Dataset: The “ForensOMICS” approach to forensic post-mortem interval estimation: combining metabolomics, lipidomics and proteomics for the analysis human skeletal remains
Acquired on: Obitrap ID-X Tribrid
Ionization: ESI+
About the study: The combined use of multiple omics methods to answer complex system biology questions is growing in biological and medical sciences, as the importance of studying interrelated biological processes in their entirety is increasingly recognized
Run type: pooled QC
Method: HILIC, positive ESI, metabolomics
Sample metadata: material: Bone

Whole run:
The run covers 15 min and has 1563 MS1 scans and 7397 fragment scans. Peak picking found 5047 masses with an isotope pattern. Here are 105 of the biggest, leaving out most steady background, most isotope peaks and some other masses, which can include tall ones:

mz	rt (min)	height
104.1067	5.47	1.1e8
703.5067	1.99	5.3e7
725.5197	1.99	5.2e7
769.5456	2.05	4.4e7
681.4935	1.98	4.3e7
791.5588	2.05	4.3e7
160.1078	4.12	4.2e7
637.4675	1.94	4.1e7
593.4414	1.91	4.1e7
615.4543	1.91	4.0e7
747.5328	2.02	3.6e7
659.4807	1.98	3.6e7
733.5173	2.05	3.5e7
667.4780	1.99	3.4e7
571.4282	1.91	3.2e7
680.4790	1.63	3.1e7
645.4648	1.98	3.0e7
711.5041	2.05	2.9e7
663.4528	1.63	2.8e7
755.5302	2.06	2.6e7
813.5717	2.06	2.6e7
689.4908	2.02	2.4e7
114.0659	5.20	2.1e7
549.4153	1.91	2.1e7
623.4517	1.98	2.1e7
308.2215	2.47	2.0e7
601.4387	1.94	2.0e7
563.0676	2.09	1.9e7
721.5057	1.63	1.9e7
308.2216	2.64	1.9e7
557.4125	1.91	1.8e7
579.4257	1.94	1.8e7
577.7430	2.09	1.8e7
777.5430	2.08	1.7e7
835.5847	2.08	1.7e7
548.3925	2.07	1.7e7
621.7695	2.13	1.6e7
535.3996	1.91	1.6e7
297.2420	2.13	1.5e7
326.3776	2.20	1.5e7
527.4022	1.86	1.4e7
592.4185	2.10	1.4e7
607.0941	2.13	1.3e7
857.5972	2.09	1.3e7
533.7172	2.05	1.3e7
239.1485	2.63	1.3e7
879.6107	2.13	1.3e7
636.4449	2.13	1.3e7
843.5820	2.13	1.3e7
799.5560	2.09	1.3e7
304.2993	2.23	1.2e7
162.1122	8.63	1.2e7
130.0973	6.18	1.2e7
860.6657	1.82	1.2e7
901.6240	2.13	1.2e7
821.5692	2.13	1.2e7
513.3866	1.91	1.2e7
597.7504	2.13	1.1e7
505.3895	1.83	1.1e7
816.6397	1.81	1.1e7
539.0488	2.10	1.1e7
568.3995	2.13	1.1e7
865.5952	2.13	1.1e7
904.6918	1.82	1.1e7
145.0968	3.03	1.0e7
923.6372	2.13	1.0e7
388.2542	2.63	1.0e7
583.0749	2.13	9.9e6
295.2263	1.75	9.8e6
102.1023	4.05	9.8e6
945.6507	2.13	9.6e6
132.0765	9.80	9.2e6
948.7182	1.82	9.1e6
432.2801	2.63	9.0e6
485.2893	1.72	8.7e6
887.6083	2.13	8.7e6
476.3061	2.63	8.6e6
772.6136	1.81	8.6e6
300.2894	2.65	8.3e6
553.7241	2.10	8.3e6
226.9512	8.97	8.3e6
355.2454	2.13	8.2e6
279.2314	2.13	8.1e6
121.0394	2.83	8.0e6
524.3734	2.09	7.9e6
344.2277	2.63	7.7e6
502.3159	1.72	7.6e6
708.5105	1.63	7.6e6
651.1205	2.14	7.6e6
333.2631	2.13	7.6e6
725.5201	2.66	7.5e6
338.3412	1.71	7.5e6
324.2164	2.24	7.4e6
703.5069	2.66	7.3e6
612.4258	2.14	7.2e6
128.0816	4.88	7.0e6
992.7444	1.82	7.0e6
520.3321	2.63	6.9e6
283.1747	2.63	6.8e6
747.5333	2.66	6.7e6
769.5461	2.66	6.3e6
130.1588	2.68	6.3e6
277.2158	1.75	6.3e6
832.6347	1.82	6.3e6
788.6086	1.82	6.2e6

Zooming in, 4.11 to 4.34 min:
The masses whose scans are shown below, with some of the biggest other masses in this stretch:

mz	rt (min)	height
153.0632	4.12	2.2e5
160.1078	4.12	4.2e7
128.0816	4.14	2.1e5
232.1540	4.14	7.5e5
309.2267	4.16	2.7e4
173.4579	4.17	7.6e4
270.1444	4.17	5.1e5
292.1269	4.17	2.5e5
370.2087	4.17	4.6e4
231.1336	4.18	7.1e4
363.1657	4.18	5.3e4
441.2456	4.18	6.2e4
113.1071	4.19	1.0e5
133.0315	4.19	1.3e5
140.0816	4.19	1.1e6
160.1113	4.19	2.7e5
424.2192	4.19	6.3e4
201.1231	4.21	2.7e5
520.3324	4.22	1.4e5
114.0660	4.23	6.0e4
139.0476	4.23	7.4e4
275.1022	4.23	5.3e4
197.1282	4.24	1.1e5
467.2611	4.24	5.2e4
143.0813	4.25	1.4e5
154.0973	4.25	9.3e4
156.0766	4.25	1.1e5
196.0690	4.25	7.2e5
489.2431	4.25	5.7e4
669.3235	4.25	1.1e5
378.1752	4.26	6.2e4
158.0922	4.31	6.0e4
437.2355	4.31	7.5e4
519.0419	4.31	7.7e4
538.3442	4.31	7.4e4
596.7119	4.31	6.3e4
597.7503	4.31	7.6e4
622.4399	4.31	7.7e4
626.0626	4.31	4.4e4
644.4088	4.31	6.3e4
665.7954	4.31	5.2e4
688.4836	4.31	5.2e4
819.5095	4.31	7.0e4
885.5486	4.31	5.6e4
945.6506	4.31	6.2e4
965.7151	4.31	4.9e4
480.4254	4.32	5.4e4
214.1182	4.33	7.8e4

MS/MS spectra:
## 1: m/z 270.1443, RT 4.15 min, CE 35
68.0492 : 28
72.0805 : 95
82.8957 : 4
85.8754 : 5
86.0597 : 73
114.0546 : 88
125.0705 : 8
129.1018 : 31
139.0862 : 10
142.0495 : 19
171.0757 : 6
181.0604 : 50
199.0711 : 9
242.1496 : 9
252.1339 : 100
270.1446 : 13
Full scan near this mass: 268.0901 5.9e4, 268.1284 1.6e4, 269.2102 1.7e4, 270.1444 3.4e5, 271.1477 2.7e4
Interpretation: C12H20N3O4+; most likely C12H19N3O4 as [M+H]+. No structure assigned. Class: Carboxylic acids and derivatives.
Peak assignments: 68.0492 = C4H6N+; 72.0805 = C4H10N+ (loss of C8H10N2O4); 86.0597 = C4H8NO+ (loss of C8H12N2O3); 114.0546 = C5H8NO2+ (loss of C7H12N2O2); 125.0705 = C6H9N2O+ (loss of C6H11NO3); 129.1018 = C6H13N2O+ (loss of C6H7NO3); 139.0862 = C7H11N2O+ (loss of C5H9NO3); 142.0495 = C6H8NO3+ (loss of C6H12N2O); 171.0757 = C7H11N2O3+ (loss of C5H9NO); 181.0604 = C8H9N2O3+ (loss of C4H11NO); 199.0711 = C8H11N2O4+ (loss of C4H9N); 242.1496 = C11H20N3O3+ (loss of CO); 252.1339 = C12H18N3O3+ (loss of H2O); 270.1446 = precursor

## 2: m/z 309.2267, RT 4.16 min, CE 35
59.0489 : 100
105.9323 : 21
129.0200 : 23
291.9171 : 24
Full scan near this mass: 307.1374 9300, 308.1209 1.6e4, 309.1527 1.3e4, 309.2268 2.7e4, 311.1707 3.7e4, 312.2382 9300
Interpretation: [M+H]+ of C15H32O6; best candidate, uncertain: PPG (5), CC(O)COC(C)COC(C)COC(C)COC(C)CO.
Possible structures for C15H32O6 [M+H]+ (probability): PPG (5), CC(O)COC(C)COC(C)COC(C)COC(C)CO 0.51; other 0.49
Peak assignments: 59.0489 = C3H7O+

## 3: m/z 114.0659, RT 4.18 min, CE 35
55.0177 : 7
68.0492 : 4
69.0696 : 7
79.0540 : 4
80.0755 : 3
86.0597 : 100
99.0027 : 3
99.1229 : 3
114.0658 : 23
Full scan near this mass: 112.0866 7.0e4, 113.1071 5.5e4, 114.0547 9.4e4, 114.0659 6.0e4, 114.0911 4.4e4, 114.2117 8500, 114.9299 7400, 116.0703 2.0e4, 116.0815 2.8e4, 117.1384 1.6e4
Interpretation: C4H8N3O+; most likely C4H7N3O as [M+H]+. No structure assigned. The spectrum may be mixed.

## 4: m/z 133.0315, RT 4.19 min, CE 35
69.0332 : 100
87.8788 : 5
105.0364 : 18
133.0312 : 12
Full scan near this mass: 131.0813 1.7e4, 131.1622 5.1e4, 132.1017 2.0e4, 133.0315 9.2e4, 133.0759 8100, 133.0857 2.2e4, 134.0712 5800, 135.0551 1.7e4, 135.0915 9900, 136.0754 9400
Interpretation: Tentative composition C5H9O2S+.
Peak assignments: 69.0332 = C4H5O+ (loss of CH4OS); 105.0364 = C4H9OS+ (loss of CO); 133.0312 = precursor

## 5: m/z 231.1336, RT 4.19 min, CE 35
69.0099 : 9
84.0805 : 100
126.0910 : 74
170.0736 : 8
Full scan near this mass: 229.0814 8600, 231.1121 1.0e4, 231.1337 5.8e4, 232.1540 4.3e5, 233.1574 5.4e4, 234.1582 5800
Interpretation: C10H19N2O4+; most likely C10H18N2O4 as [M+H]+. No structure assigned. Class: Carboxylic acids and derivatives.
Possible structures for C10H18N2O4 [M+H]+ (probability): N,N'-Diacetyl-lysine, CC(=O)NCCCCC(NC(C)=O)C(=O)O 0.37; other 0.63
Peak assignments: 84.0805 = C5H10N+ (loss of C5H9NO4); 126.0910 = C7H12NO+ (loss of C3H7NO3)

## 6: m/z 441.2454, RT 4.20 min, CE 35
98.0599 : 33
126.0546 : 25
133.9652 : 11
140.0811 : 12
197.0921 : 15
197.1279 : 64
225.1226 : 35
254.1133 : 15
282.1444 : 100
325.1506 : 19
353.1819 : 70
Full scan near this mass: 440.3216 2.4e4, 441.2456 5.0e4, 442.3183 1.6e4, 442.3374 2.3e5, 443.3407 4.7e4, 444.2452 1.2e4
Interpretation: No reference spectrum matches. Formula: undetermined.

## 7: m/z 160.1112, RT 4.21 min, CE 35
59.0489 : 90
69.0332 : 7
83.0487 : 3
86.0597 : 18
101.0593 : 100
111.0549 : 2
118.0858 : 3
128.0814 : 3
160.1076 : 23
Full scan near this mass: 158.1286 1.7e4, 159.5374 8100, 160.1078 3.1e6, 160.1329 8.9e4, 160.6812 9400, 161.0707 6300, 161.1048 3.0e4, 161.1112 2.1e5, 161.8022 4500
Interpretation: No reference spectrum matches. Formula: undetermined. The spectrum may be mixed.

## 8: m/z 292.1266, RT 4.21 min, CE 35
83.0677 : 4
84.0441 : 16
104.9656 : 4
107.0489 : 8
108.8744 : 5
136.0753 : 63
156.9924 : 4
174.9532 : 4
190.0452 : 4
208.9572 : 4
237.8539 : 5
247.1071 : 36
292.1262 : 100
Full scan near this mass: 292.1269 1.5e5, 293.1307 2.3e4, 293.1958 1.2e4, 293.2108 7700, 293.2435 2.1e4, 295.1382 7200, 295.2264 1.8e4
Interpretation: Appears at about the same time as scan 1, and the two masses fit one molecule, C12H19N3O4, as [M+H]+ there and [M+Na]+ here. That would make the ion C12H19N3NaO4+.
Possible structures for C12H19N3O4 [M+Na]+ (probability): Cc1noc(C(C)NC(=O)NC(C)(C)C)c1C(=O)O 0.11; other 0.89
Peak assignments: 84.0441 = C4H6NO+; 107.0489 = C7H7O+ (loss of C5H12N3NaO3); 136.0753 = C8H10NO+ (loss of C4H9N2NaO3); 292.1262 = precursor

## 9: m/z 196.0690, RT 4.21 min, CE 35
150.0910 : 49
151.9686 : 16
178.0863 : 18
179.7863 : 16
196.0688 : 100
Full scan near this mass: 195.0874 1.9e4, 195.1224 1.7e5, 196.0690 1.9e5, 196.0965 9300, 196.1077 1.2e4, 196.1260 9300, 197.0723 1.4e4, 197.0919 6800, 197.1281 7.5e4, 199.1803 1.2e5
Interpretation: Tentative composition C6H11N3NaO3+. Another ion of the same compound would help confirm this.

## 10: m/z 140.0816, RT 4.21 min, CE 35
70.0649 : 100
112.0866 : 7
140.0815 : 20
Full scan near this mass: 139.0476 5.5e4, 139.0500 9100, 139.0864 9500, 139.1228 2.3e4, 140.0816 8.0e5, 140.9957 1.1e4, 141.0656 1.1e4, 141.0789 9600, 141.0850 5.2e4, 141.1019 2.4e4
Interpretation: C6H10N3O+; most likely C6H9N3O as [M+H]+. No structure assigned.
Peak assignments: 70.0649 = C4H8N+ (loss of C2H2N2O); 112.0866 = C5H10N3+ (loss of CO); 140.0815 = precursor

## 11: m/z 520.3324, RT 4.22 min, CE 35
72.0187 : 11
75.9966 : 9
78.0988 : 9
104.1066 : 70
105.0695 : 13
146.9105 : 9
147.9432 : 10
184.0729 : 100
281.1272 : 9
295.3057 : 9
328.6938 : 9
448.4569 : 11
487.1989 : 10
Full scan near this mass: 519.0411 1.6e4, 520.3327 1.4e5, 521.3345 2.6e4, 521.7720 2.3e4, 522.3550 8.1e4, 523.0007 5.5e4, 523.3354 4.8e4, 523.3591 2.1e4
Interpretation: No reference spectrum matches. Formula: undetermined.

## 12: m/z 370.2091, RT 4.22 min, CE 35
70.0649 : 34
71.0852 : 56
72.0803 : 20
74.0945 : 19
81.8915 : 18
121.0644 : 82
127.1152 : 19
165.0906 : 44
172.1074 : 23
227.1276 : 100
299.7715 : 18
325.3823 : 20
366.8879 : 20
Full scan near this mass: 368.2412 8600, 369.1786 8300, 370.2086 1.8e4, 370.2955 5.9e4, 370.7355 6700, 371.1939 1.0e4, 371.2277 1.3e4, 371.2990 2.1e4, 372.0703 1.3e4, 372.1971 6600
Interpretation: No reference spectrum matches. Formula: undetermined. The spectrum may be mixed.

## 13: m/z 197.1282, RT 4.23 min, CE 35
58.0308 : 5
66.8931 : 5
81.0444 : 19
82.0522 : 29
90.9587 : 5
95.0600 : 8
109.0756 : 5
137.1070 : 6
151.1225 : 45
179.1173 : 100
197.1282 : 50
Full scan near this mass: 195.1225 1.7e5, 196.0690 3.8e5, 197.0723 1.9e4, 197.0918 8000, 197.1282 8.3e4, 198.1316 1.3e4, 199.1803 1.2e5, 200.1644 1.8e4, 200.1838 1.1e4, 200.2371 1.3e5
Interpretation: Ion formula C10H17N2O2+; adduct and structure open. Class: Fatty Acyls.
Peak assignments: 81.0444 = C4H5N2+ (loss of C6H12O2); 95.0600 = C5H7N2+ (loss of C5H10O2); 109.0756 = C6H9N2+ (loss of C4H8O2); 137.1070 = C8H13N2+ (loss of C2H4O2); 151.1225 = C9H15N2+ (loss of CH2O2); 179.1173 = C10H15N2O+ (loss of H2O); 197.1282 = precursor

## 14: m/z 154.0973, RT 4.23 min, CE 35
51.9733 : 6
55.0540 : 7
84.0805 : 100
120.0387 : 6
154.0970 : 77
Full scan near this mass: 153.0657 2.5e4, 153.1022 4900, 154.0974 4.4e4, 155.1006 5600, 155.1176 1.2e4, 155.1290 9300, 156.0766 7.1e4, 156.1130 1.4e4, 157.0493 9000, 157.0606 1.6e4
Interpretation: C7H12N3O+; most likely C7H11N3O as [M+H]+. No structure assigned.
Possible structures for C7H11N3O [M+H]+ (probability): c1noc(CN2CCCC2)n1 0.08; 5-piperidin-4-yl-1,2,4-oxadiazole, c1noc(C2CCNCC2)n1 0.03; other 0.89
Peak assignments: 55.0540 = C4H7+ (loss of C3H5N3O); 84.0805 = C5H10N+ (loss of C2H2N2O); 154.0970 = precursor

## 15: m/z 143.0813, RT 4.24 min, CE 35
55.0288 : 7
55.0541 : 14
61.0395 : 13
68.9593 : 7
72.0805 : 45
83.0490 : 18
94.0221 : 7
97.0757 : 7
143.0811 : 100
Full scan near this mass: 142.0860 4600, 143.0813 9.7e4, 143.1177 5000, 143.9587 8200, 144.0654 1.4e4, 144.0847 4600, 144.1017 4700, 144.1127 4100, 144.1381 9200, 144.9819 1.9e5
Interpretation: Ion formula C6H11N2O2+; adduct and structure open.
Peak assignments: 55.0288 = C2H3N2+ (loss of C4H8O2); 55.0541 = C4H7+ (loss of C2H4N2O2); 72.0805 = C4H10N+ (loss of C2HNO2); 83.0490 = C5H7O+ (loss of CH4N2O); 97.0757 = C5H9N2+ (loss of CH2O2); 143.0811 = precursor

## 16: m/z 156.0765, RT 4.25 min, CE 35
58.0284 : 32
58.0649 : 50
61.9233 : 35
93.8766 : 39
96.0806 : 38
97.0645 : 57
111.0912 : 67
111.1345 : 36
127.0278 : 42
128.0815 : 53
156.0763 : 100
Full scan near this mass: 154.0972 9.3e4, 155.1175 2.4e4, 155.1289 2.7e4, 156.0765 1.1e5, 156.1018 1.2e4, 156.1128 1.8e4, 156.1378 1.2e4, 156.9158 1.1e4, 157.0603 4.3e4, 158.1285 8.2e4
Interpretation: Ion formula C6H10N3O2+; adduct and structure open.

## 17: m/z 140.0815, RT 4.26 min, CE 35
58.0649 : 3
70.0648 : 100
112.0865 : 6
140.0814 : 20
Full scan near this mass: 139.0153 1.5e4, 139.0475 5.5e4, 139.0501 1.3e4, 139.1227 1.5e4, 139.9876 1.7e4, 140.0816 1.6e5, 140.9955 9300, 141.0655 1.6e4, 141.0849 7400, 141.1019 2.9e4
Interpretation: C6H10N3O+; most likely C6H9N3O as [M+H]+. No structure assigned.
Peak assignments: 70.0648 = C4H8N+ (loss of C2H2N2O); 112.0865 = C5H10N3+ (loss of CO); 140.0814 = precursor

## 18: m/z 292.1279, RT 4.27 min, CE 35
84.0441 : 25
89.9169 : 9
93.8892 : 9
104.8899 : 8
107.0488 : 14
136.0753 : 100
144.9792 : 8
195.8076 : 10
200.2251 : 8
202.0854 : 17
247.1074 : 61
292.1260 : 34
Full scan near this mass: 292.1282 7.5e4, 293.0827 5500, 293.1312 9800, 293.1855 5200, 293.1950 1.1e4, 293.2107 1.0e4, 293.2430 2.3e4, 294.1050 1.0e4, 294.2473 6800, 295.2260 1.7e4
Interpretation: Appears at about the same time as scan 1, and together they fit one molecule, C12H19N3O4, as [M+H]+ there and [M+Na]+ here. Without that clue: Tentative composition C14H18N3O4+. Class: Carboxylic acids and derivatives.
Peak assignments: 84.0441 = C4H6NO+; 107.0488 = C7H7O+ (loss of C7H11N3O3); 136.0753 = C8H10NO+ (loss of C6H8N2O3); 202.0854 = C12H12NO2+ (loss of C2H6N2O2); 247.1074 = C13H15N2O3+ (loss of CH3NO); 292.1260 = precursor

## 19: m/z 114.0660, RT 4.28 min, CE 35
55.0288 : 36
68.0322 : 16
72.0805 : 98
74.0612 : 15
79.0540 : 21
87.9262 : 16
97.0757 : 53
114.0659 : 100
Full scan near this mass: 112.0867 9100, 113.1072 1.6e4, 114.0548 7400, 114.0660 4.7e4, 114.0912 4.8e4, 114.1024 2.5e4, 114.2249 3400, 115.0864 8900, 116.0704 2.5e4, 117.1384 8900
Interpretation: Ion formula C4H8N3O+; adduct and structure open. This scan alone may not settle the call. The spectrum may be mixed.

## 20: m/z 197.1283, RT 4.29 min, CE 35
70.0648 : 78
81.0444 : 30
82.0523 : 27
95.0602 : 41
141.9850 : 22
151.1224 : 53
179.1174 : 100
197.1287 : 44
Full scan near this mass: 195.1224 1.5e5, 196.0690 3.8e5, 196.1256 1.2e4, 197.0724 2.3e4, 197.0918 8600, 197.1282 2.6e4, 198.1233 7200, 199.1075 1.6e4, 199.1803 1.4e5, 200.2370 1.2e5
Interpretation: C10H17N2O2+; most likely C10H16N2O2 as [M+H]+. No structure assigned. The spectrum may be mixed.
Peak assignments: 70.0648 = C4H8N+ (loss of C6H9NO2); 81.0444 = C4H5N2+ (loss of C6H12O2); 95.0602 = C5H7N2+ (loss of C5H10O2); 151.1224 = C9H15N2+ (loss of CH2O2); 179.1174 = C10H15N2O+ (loss of H2O); 197.1287 = precursor

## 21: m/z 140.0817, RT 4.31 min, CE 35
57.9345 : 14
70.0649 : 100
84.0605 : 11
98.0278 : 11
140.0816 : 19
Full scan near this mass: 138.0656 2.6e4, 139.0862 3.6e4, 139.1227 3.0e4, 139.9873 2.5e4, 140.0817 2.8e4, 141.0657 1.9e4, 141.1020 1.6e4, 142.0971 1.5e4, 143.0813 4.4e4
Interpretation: C6H10N3O+; most likely C6H9N3O as [M+H]+. No structure assigned.
Possible structures for C6H9N3O [M+H]+ (probability): 5-pyrrolidin-2-yl-1,2,4-oxadiazole, c1noc(C2CCCN2)n1 0.06; 5-(1-methylazetidin-2-yl)-1,2,4-oxadiazole, CN1CCC1c1ncno1 0.04; other 0.90
Peak assignments: 70.0649 = C4H8N+ (loss of C2H2N2O); 140.0816 = precursor

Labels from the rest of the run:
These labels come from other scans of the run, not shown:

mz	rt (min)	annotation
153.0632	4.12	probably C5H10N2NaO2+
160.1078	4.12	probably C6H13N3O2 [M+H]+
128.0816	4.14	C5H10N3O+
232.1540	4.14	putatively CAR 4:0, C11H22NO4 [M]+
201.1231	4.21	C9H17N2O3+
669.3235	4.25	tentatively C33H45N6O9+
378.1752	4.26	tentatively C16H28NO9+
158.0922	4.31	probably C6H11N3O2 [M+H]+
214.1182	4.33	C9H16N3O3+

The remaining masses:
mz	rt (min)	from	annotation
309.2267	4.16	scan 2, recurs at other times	tentatively PPG (5), C15H32O6 [M+H]+, usually a lab contaminant (perhaps background, or a peak's tail)
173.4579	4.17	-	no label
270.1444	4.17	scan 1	probably C12H19N3O4 [M+H]+
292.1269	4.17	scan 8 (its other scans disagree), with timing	probably [M+Na]+ of the molecule that gives 270.1444 (C12H19N3O4)
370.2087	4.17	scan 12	no label
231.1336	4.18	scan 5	probably C10H18N2O4 [M+H]+
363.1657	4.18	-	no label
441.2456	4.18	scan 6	no label
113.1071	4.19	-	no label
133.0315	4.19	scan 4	tentatively C5H9O2S+
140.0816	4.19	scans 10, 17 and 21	probably C6H9N3O [M+H]+
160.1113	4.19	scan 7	no label
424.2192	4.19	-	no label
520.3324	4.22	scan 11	no label
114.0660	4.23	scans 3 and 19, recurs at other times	probably C4H7N3O [M+H]+ (the spectrum may be mixed) (perhaps background, or a peak's tail)
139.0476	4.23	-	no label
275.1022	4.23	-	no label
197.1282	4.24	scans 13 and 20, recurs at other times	probably C10H16N2O2 [M+H]+ (the spectrum may be mixed) (perhaps background, or a peak's tail)
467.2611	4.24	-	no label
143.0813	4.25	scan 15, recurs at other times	C6H11N2O2+ (perhaps background, or a peak's tail)
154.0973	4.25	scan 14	probably C7H11N3O [M+H]+
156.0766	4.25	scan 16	probably C6H10N3O2+
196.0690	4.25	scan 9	tentatively C6H11N3NaO3+
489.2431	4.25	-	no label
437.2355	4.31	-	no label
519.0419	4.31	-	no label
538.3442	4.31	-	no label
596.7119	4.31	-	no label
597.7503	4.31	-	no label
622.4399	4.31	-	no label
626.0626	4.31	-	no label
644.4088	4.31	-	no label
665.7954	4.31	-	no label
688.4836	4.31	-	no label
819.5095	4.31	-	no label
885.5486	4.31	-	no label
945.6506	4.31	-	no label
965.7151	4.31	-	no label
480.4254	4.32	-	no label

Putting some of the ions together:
- At 4.17 min, 2 masses probably come from one molecule, C12H19N3O4: 270.1444 [M+H]+ and 292.1269 [M+Na]+.